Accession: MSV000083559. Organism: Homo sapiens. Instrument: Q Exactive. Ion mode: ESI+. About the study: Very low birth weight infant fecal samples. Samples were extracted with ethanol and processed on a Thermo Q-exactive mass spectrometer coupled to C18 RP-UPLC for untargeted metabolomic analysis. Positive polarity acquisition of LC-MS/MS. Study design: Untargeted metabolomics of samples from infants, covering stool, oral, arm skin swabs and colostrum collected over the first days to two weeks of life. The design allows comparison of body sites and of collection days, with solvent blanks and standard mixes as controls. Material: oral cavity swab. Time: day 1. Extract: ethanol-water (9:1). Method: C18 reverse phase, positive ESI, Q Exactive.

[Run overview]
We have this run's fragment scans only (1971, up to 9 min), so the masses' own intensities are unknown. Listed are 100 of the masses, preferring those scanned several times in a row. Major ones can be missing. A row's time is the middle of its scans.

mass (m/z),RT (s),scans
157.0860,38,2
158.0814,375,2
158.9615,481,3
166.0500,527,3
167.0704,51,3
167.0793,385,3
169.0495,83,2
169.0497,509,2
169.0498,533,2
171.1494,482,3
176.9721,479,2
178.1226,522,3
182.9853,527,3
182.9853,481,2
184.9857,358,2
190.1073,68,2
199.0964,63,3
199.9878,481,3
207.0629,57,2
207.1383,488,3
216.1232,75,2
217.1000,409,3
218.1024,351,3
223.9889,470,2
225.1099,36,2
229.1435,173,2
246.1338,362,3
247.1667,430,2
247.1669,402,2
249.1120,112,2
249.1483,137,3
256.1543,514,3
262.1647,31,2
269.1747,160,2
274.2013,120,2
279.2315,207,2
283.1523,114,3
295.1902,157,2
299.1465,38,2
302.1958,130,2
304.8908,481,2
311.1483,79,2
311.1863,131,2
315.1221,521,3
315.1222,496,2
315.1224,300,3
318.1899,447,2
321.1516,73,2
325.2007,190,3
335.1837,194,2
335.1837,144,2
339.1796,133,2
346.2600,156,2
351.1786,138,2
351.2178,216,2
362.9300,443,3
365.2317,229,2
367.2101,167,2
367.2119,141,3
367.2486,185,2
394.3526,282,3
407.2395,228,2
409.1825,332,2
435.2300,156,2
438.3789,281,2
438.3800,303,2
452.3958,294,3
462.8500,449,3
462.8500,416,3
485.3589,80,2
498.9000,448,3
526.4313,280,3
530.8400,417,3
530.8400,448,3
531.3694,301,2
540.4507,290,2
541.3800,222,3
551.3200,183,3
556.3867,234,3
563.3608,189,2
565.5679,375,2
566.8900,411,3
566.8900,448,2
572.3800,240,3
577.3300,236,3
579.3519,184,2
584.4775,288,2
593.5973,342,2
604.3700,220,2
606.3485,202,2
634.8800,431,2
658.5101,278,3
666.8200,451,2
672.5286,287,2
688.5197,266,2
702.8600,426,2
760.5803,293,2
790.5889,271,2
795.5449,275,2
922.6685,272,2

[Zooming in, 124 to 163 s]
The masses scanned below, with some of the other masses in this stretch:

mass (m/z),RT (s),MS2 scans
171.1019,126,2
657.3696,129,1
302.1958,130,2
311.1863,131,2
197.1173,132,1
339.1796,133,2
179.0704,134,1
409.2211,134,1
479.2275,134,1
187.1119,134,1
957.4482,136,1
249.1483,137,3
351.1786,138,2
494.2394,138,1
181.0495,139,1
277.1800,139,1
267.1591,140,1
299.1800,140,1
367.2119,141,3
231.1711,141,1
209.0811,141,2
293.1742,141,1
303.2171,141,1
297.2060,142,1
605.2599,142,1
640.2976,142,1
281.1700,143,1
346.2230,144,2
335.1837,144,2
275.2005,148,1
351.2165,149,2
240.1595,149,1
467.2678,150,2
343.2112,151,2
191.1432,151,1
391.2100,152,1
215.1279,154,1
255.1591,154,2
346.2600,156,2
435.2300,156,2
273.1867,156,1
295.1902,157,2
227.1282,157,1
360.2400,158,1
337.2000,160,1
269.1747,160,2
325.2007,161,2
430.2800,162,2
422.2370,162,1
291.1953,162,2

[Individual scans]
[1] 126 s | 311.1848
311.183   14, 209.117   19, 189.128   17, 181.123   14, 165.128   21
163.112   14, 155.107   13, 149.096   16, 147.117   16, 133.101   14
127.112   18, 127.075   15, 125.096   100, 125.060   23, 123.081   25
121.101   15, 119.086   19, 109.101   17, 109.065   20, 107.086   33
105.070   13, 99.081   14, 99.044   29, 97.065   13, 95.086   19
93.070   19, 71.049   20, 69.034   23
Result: Ion formula C17H27O5+; adduct and structure open. This ion alone may not settle the call. Estimated probability 0.95.
Fragment ions: 69.034 C4H5O+; 71.049 C4H7O+; 93.070 C7H9+; 95.086 C7H11+; 97.065 C6H9O+; 99.044 C5H7O2+; 99.081 C6H11O+; 105.070 C8H9+; 107.086 C8H11+; 109.065 C7H9O+; 109.101 C8H13+; 119.086 C9H11+; 125.060 C7H9O2+; 127.075 C7H11O2+; 127.112 C8H15O+; 133.101 C10H13+; 147.117 C11H15+; 149.096 C10H13O+; 155.107 C9H15O2+; 163.112 C11H15O+; 165.128 C11H17O+; 181.123 C11H17O2+; 189.128 C13H17O+; 209.117 C12H17O3+; 311.183 precursor

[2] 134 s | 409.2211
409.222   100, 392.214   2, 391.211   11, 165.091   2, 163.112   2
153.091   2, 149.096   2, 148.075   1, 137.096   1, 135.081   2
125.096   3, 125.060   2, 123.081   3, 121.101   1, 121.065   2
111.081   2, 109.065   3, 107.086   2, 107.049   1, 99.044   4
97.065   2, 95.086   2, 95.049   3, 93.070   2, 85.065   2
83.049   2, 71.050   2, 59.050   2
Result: Likely formula C20H34O7 ([M+Na]+, ion C20H34NaO7+). Estimated probability 0.92.
Fragment ions: 59.050 C3H7O+; 71.050 C4H7O+; 83.049 C5H7O+; 85.065 C5H9O+; 93.070 C7H9+; 95.049 C6H7O+; 95.086 C7H11+; 97.065 C6H9O+; 99.044 C5H7O2+; 107.049 C7H7O+; 107.086 C8H11+; 109.065 C7H9O+; 111.081 C7H11O+; 121.065 C8H9O+; 125.060 C7H9O2+; 137.096 C9H13O+; 149.096 C10H13O+; 153.091 C9H13O2+; 163.112 C11H15O+; 165.091 C10H13O2+; 391.211 C20H32NaO6+; 409.222 precursor

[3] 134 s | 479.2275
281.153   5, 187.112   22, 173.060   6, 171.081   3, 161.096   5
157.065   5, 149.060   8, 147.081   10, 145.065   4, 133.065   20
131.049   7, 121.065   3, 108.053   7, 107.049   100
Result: [M+H]+ of C25H34O9; a weak lead is OCC1OC(OC(CCc2ccc(O)cc2)CC(O)CCc2ccc(O)cc2)C(O)C(O)C1O or something close to it. Estimated probability 0.60.
Fragment ions: 107.049 C7H7O+; 131.049 C9H7O+; 133.065 C9H9O+; 145.065 C10H9O+; 147.081 C10H11O+; 149.060 C9H9O2+; 157.065 C11H9O+; 161.096 C11H13O+; 173.060 C11H9O2+; 187.112 C13H15O+; 281.153 C19H21O2+

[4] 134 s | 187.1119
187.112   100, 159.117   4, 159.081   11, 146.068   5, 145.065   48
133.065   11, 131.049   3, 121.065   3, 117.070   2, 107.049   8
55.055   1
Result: Ion formula C13H15O+; adduct and structure open. Estimated probability 0.99.
Fragment ions: 107.049 C7H7O+; 121.065 C8H9O+; 131.049 C9H7O+; 133.065 C9H9O+; 145.065 C10H9O+; 159.081 C11H11O+; 159.117 C12H15+; 187.112 precursor

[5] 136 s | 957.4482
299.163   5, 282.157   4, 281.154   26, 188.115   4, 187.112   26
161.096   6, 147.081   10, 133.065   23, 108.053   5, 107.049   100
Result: Comes out with scan 3, and together they fit one molecule, C25H34O9, as [M+H]+ there and [2M+H]+ here. So this ion is probably C50H69O18+.
Fragment ions: 107.049 C7H7O+; 133.065 C9H9O+; 147.081 C10H11O+; 161.096 C11H13O+; 187.112 C13H15O+; 281.154 C19H21O2+; 299.163 C19H23O3+

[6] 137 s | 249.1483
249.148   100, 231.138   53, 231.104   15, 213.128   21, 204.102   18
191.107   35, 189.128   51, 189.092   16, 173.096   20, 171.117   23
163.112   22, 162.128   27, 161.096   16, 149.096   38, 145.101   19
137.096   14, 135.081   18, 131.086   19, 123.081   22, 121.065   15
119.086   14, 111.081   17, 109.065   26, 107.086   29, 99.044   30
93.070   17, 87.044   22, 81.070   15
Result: Ion formula C15H21O3+; adduct and structure open. Estimated probability 1.00.
Fragment ions: 81.070 C6H9+; 87.044 C4H7O2+; 93.070 C7H9+; 99.044 C5H7O2+; 107.086 C8H11+; 109.065 C7H9O+; 111.081 C7H11O+; 119.086 C9H11+; 121.065 C8H9O+; 131.086 C10H11+; 137.096 C9H13O+; 145.101 C11H13+; 149.096 C10H13O+; 161.096 C11H13O+; 163.112 C11H15O+; 171.117 C13H15+; 173.096 C12H13O+; 189.092 C12H13O2+; 189.128 C13H17O+; 191.107 C12H15O2+; 213.128 C15H17O+; 231.138 C15H19O2+; 249.148 precursor

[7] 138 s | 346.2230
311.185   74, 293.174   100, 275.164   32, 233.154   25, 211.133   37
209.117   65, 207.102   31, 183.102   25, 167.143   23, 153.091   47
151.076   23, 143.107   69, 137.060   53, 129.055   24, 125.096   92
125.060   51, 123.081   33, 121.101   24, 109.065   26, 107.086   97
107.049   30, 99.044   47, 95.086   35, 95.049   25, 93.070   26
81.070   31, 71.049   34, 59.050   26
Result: Likely formula C17H28O6 ([M+NH4]+, ion C17H32NO6+). Estimated probability 0.97.
Fragment ions: 59.050 C3H7O+; 71.049 C4H7O+; 81.070 C6H9+; 93.070 C7H9+; 95.049 C6H7O+; 95.086 C7H11+; 99.044 C5H7O2+; 107.049 C7H7O+; 107.086 C8H11+; 109.065 C7H9O+; 125.060 C7H9O2+; 129.055 C6H9O3+; 137.060 C8H9O2+; 143.107 C8H15O2+; 151.076 C9H11O2+; 153.091 C9H13O2+; 167.143 C11H19O+; 183.102 C10H15O3+; 211.133 C12H19O3+; 233.154 C15H21O2+; 275.164 C17H23O3+; 293.174 C17H25O4+; 311.185 C17H27O5+

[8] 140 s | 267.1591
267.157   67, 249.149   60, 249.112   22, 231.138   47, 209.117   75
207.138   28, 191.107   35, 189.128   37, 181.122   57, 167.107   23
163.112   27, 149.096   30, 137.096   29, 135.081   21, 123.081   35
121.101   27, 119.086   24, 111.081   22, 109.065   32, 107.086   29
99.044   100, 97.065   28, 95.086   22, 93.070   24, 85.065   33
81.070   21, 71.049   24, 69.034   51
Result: Ion formula C15H23O4+; adduct and structure open. Estimated probability 1.00.
Fragment ions: 69.034 C4H5O+; 71.049 C4H7O+; 81.070 C6H9+; 85.065 C5H9O+; 93.070 C7H9+; 95.086 C7H11+; 97.065 C6H9O+; 99.044 C5H7O2+; 107.086 C8H11+; 109.065 C7H9O+; 111.081 C7H11O+; 119.086 C9H11+; 137.096 C9H13O+; 149.096 C10H13O+; 163.112 C11H15O+; 167.107 C10H15O2+; 181.122 C11H17O2+; 189.128 C13H17O+; 191.107 C12H15O2+; 207.138 C13H19O2+; 209.117 C12H17O3+; 231.138 C15H19O2+; 249.149 C15H21O3+; 267.157 precursor

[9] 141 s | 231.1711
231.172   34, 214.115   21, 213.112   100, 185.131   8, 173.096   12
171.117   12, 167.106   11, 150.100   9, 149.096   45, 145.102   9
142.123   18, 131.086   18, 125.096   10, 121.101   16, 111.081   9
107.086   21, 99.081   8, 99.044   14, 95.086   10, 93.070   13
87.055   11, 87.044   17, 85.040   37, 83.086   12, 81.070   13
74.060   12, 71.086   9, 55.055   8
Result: Likely formula C11H22N2O3 ([M+H]+, ion C11H23N2O3+). This scan alone may not settle the call. Estimated probability 0.86.
Fragment ions: 55.055 C4H7+; 71.086 C5H11+; 74.060 C3H8NO+; 81.070 C6H9+; 83.086 C6H11+; 85.040 C3H5N2O+; 87.044 C4H7O2+; 87.055 C3H7N2O+; 93.070 C7H9+; 95.086 C7H11+; 99.044 C5H7O2+; 99.081 C6H11O+; 107.086 C8H11+; 111.081 C7H11O+; 131.086 C10H11+; 142.123 C8H16NO+; 149.096 C10H13O+; 167.106 C10H15O2+; 231.172 precursor

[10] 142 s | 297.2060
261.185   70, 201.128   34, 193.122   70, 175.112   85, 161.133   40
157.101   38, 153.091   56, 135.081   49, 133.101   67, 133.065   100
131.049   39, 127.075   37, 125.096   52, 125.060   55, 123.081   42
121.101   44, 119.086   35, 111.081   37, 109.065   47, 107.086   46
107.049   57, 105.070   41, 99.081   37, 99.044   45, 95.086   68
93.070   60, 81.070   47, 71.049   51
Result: Ion formula C17H29O4+; adduct and structure open. Estimated probability 0.94.
Fragment ions: 71.049 C4H7O+; 81.070 C6H9+; 93.070 C7H9+; 95.086 C7H11+; 99.044 C5H7O2+; 99.081 C6H11O+; 105.070 C8H9+; 107.049 C7H7O+; 107.086 C8H11+; 109.065 C7H9O+; 111.081 C7H11O+; 119.086 C9H11+; 125.060 C7H9O2+; 127.075 C7H11O2+; 131.049 C9H7O+; 133.065 C9H9O+; 133.101 C10H13+; 153.091 C9H13O2+; 157.101 C12H13+; 161.133 C12H17+; 193.122 C12H17O2+; 201.128 C14H17O+; 261.185 C17H25O2+

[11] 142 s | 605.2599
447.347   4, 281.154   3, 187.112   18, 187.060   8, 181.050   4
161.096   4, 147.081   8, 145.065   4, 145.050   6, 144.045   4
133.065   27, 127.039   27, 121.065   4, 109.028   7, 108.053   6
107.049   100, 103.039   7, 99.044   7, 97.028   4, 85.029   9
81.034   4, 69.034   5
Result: Ion formula probably C31H41O12+. Estimated probability 0.87.
Fragment ions: 69.034 C4H5O+; 81.034 C5H5O+; 85.029 C4H5O2+; 97.028 C5H5O2+; 99.044 C5H7O2+; 103.039 C4H7O3+; 107.049 C7H7O+; 109.028 C6H5O2+; 121.065 C8H9O+; 127.039 C6H7O3+; 133.065 C9H9O+; 145.050 C6H9O4+; 147.081 C10H11O+; 161.096 C11H13O+; 187.060 C8H11O5+; 187.112 C13H15O+

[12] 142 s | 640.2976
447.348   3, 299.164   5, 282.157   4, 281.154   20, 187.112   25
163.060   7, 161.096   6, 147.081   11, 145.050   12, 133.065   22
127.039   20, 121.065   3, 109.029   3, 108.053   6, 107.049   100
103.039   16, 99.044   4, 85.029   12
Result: Likely formula C31H42O13 ([M+NH4]+, ion C31H46NO13+). Estimated probability 0.99.
Fragment ions: 85.029 C4H5O2+; 103.039 C4H7O3+; 107.049 C7H7O+; 127.039 C6H7O3+; 133.065 C9H9O+; 145.050 C6H9O4+; 147.081 C10H11O+; 161.096 C11H13O+; 163.060 C6H11O5+; 187.112 C13H15O+; 281.154 C19H21O2+; 299.164 C19H23O3+

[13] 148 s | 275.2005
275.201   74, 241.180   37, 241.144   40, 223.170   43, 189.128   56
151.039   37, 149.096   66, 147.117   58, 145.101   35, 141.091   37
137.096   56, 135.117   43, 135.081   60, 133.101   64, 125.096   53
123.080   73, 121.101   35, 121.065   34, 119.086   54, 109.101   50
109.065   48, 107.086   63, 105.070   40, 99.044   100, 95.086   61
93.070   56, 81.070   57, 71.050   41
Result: Ion formula C18H27O2+; adduct and structure open. Estimated probability 1.00.
Fragment ions: 71.050 C4H7O+; 81.070 C6H9+; 93.070 C7H9+; 95.086 C7H11+; 99.044 C5H7O2+; 105.070 C8H9+; 107.086 C8H11+; 109.065 C7H9O+; 109.101 C8H13+; 119.086 C9H11+; 121.065 C8H9O+; 133.101 C10H13+; 135.117 C10H15+; 137.096 C9H13O+; 141.091 C8H13O2+; 145.101 C11H13+; 147.117 C11H15+; 149.096 C10H13O+; 189.128 C13H17O+; 223.170 C14H23O2+; 275.201 precursor

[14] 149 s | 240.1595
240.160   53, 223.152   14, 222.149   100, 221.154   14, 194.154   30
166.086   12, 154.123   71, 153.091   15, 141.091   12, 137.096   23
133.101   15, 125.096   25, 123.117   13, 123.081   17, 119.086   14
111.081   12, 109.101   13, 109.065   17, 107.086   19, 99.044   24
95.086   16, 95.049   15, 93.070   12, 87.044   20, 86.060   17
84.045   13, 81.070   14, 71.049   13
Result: Likely formula C13H21NO3 ([M+H]+, ion C13H22NO3+). Estimated probability 0.79.
Fragment ions: 71.049 C4H7O+; 81.070 C6H9+; 84.045 C4H6NO+; 86.060 C4H8NO+; 87.044 C4H7O2+; 93.070 C7H9+; 95.049 C6H7O+; 95.086 C7H11+; 99.044 C5H7O2+; 107.086 C8H11+; 109.065 C7H9O+; 109.101 C8H13+; 111.081 C7H11O+; 119.086 C9H11+; 123.117 C9H15+; 133.101 C10H13+; 137.096 C9H13O+; 141.091 C8H13O2+; 153.091 C9H13O2+; 154.123 C9H16NO+; 166.086 C9H12NO2+; 194.154 C12H20NO+; 222.149 C13H20NO2+; 240.160 precursor

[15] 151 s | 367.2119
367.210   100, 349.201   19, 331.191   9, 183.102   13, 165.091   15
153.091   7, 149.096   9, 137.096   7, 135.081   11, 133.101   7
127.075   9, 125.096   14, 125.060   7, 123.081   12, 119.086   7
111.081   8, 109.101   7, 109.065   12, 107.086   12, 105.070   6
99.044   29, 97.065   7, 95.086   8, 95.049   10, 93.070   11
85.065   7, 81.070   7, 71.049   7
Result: Ion formula C20H31O6+; adduct and structure open. Estimated probability 0.97.
Fragment ions: 71.049 C4H7O+; 81.070 C6H9+; 85.065 C5H9O+; 93.070 C7H9+; 95.049 C6H7O+; 95.086 C7H11+; 97.065 C6H9O+; 99.044 C5H7O2+; 105.070 C8H9+; 107.086 C8H11+; 109.065 C7H9O+; 109.101 C8H13+; 111.081 C7H11O+; 119.086 C9H11+; 125.060 C7H9O2+; 127.075 C7H11O2+; 133.101 C10H13+; 137.096 C9H13O+; 149.096 C10H13O+; 153.091 C9H13O2+; 165.091 C10H13O2+; 183.102 C10H15O3+; 331.191 C20H27O4+; 349.201 C20H29O5+; 367.210 precursor

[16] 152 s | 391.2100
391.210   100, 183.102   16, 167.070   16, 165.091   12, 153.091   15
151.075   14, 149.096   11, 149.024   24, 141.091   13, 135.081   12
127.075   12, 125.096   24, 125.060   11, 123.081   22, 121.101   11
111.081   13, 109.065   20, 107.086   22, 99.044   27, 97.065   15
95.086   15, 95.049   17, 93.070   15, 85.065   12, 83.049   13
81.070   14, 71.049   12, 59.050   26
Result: Ion formula probably C20H32NaO6+. This scan alone may not settle the call. Estimated probability 0.56.
Fragment ions: 59.050 C3H7O+; 71.049 C4H7O+; 81.070 C6H9+; 83.049 C5H7O+; 85.065 C5H9O+; 93.070 C7H9+; 95.049 C6H7O+; 95.086 C7H11+; 97.065 C6H9O+; 99.044 C5H7O2+; 107.086 C8H11+; 109.065 C7H9O+; 111.081 C7H11O+; 125.060 C7H9O2+; 127.075 C7H11O2+; 141.091 C8H13O2+; 149.024 C8H5O3+; 149.096 C10H13O+; 151.075 C9H11O2+; 153.091 C9H13O2+; 165.091 C10H13O2+; 167.070 C9H11O3+; 183.102 C10H15O3+; 391.210 precursor

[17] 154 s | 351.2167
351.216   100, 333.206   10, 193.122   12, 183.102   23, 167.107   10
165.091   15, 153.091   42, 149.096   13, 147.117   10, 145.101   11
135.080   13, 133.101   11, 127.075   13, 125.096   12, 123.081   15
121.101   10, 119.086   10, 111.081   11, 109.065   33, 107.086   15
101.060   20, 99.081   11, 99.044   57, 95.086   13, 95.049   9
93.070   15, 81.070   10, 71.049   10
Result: Ion formula C20H31O5+; adduct and structure open. Estimated probability 1.00.
Fragment ions: 71.049 C4H7O+; 81.070 C6H9+; 93.070 C7H9+; 95.049 C6H7O+; 95.086 C7H11+; 99.044 C5H7O2+; 99.081 C6H11O+; 101.060 C5H9O2+; 107.086 C8H11+; 109.065 C7H9O+; 111.081 C7H11O+; 119.086 C9H11+; 127.075 C7H11O2+; 133.101 C10H13+; 145.101 C11H13+; 147.117 C11H15+; 149.096 C10H13O+; 153.091 C9H13O2+; 165.091 C10H13O2+; 167.107 C10H15O2+; 183.102 C10H15O3+; 193.122 C12H17O2+; 333.206 C20H29O4+; 351.216 precursor

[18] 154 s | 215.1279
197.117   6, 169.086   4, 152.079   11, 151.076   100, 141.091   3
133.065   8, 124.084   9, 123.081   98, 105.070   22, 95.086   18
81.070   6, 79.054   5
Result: Likely formula C11H18O4 ([M+H]+, ion C11H19O4+). Estimated probability 0.93.
Chance of each structure for C11H18O4 [M+H]+: COC(=O)CCC=CCCCC(=O)OC (in silico) (0.11); dimethyl 2-(4-methylpent-4-enyl)propanedioate, C=C(C)CCCC(C(=O)OC)C(=O)OC (0.09); dimethyl (Z)-3-methyloct-2-enedioate, COC(=O)C=C(C)CCCCC(=O)OC (0.04); none of these (0.76)
Fragment ions: 79.054 C6H7+; 81.070 C6H9+; 95.086 C7H11+; 105.070 C8H9+; 133.065 C9H9O+; 151.076 C9H11O2+; 197.117 C11H17O3+

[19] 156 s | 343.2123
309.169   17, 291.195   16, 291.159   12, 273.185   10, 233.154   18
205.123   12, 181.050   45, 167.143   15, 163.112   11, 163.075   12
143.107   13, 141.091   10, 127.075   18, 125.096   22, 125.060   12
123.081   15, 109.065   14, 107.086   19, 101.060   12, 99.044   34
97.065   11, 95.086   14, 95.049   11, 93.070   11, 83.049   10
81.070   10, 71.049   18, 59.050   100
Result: Likely formula C18H30O6 ([M+H]+, ion C18H31O6+). Estimated probability 0.79.
Fragment ions: 59.050 C3H7O+; 71.049 C4H7O+; 81.070 C6H9+; 83.049 C5H7O+; 93.070 C7H9+; 95.049 C6H7O+; 95.086 C7H11+; 97.065 C6H9O+; 99.044 C5H7O2+; 101.060 C5H9O2+; 107.086 C8H11+; 109.065 C7H9O+; 125.060 C7H9O2+; 127.075 C7H11O2+; 141.091 C8H13O2+; 143.107 C8H15O2+; 163.075 C10H11O2+; 163.112 C11H15O+; 167.143 C11H19O+; 181.050 C9H9O4+; 233.154 C15H21O2+; 291.159 C17H23O4+; 309.169 C17H25O5+

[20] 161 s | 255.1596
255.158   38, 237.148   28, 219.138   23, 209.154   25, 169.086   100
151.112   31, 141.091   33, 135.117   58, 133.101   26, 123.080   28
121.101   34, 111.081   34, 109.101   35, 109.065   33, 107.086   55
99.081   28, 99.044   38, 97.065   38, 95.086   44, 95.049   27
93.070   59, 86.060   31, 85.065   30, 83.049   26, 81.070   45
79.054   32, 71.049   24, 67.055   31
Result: Ion formula C14H23O4+; adduct and structure open. Estimated probability 0.98.
Fragment ions: 67.055 C5H7+; 71.049 C4H7O+; 79.054 C6H7+; 81.070 C6H9+; 83.049 C5H7O+; 85.065 C5H9O+; 93.070 C7H9+; 95.049 C6H7O+; 95.086 C7H11+; 97.065 C6H9O+; 99.044 C5H7O2+; 99.081 C6H11O+; 107.086 C8H11+; 109.065 C7H9O+; 109.101 C8H13+; 111.081 C7H11O+; 133.101 C10H13+; 135.117 C10H15+; 141.091 C8H13O2+; 151.112 C10H15O+; 169.086 C9H13O3+; 209.154 C13H21O2+; 219.138 C14H19O2+; 237.148 C14H21O3+; 255.158 precursor

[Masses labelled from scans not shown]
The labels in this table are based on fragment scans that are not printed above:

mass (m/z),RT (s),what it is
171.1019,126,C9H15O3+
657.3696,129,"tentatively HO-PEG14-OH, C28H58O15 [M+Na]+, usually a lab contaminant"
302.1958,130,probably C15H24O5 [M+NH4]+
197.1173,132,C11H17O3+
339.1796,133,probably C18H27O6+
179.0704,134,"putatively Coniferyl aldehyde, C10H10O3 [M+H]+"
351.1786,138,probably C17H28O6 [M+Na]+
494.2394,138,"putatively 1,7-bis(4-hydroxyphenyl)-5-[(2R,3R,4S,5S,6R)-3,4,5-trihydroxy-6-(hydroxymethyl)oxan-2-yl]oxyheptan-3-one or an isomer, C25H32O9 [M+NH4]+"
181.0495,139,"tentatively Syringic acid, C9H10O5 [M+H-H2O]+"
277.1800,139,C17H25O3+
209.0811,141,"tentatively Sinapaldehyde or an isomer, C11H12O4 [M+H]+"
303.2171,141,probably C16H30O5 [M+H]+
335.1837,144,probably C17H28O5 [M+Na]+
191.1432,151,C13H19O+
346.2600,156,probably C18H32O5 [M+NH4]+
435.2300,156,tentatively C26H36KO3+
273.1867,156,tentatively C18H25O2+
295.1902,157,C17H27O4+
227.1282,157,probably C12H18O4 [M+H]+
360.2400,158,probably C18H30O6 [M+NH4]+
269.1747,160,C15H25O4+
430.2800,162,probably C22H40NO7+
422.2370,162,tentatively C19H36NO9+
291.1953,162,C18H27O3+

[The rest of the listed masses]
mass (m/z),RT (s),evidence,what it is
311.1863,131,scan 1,probably C17H27O5+
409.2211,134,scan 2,probably C20H34O7 [M+Na]+
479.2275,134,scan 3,"tentatively OCC1OC(OC(CCc2ccc(O)cc2)CC(O)CCc2ccc(O)cc2)C(O)C(O)C1O or an isomer, C25H34O9 [M+H]+"
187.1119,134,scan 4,C13H15O+
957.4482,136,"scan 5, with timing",probably [2M+H]+ of the molecule that gives 479.2275 (C25H34O9)
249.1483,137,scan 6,C15H21O3+
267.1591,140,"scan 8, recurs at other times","C15H23O4+ (perhaps background, or a peak's tail)"
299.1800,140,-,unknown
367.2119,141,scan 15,C20H31O6+
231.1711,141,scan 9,probably C11H22N2O3 [M+H]+
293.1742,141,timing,probably [M+H-2H2O]+ of the molecule that gives 346.2230 (C17H28O6)
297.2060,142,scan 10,C17H29O4+
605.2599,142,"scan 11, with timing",probably [M+H-H2O]+ of the molecule that gives 640.2976 (C31H42O13)
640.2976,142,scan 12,probably C31H42O13 [M+NH4]+
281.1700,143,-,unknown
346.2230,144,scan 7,probably C17H28O6 [M+NH4]+
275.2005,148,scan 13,C18H27O2+
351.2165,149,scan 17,C20H31O5+
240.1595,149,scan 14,probably C13H21NO3 [M+H]+
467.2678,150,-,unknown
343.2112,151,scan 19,probably C18H30O6 [M+H]+
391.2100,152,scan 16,tentatively C20H32NaO6+
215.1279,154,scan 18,probably C11H18O4 [M+H]+
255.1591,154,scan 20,C14H23O4+
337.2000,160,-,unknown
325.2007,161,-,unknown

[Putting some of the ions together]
- At 134 s, 2 masses probably come from one molecule, tentatively OCC1OC(OC(CCc2ccc(O)cc2)CC(O)CCc2ccc(O)cc2)C(O)C(O)C1O or an isomer (C25H34O9): 479.2275 [M+H]+ and 957.4482 [2M+H]+.
- At 142 s, 2 masses probably come from one molecule, C31H42O13: 640.2976 [M+NH4]+ and 605.2599 [M+H-H2O]+.
- At 144 s, 2 masses probably come from one molecule, C17H28O6: 346.2230 [M+NH4]+ and 293.1742 [M+H-2H2O]+.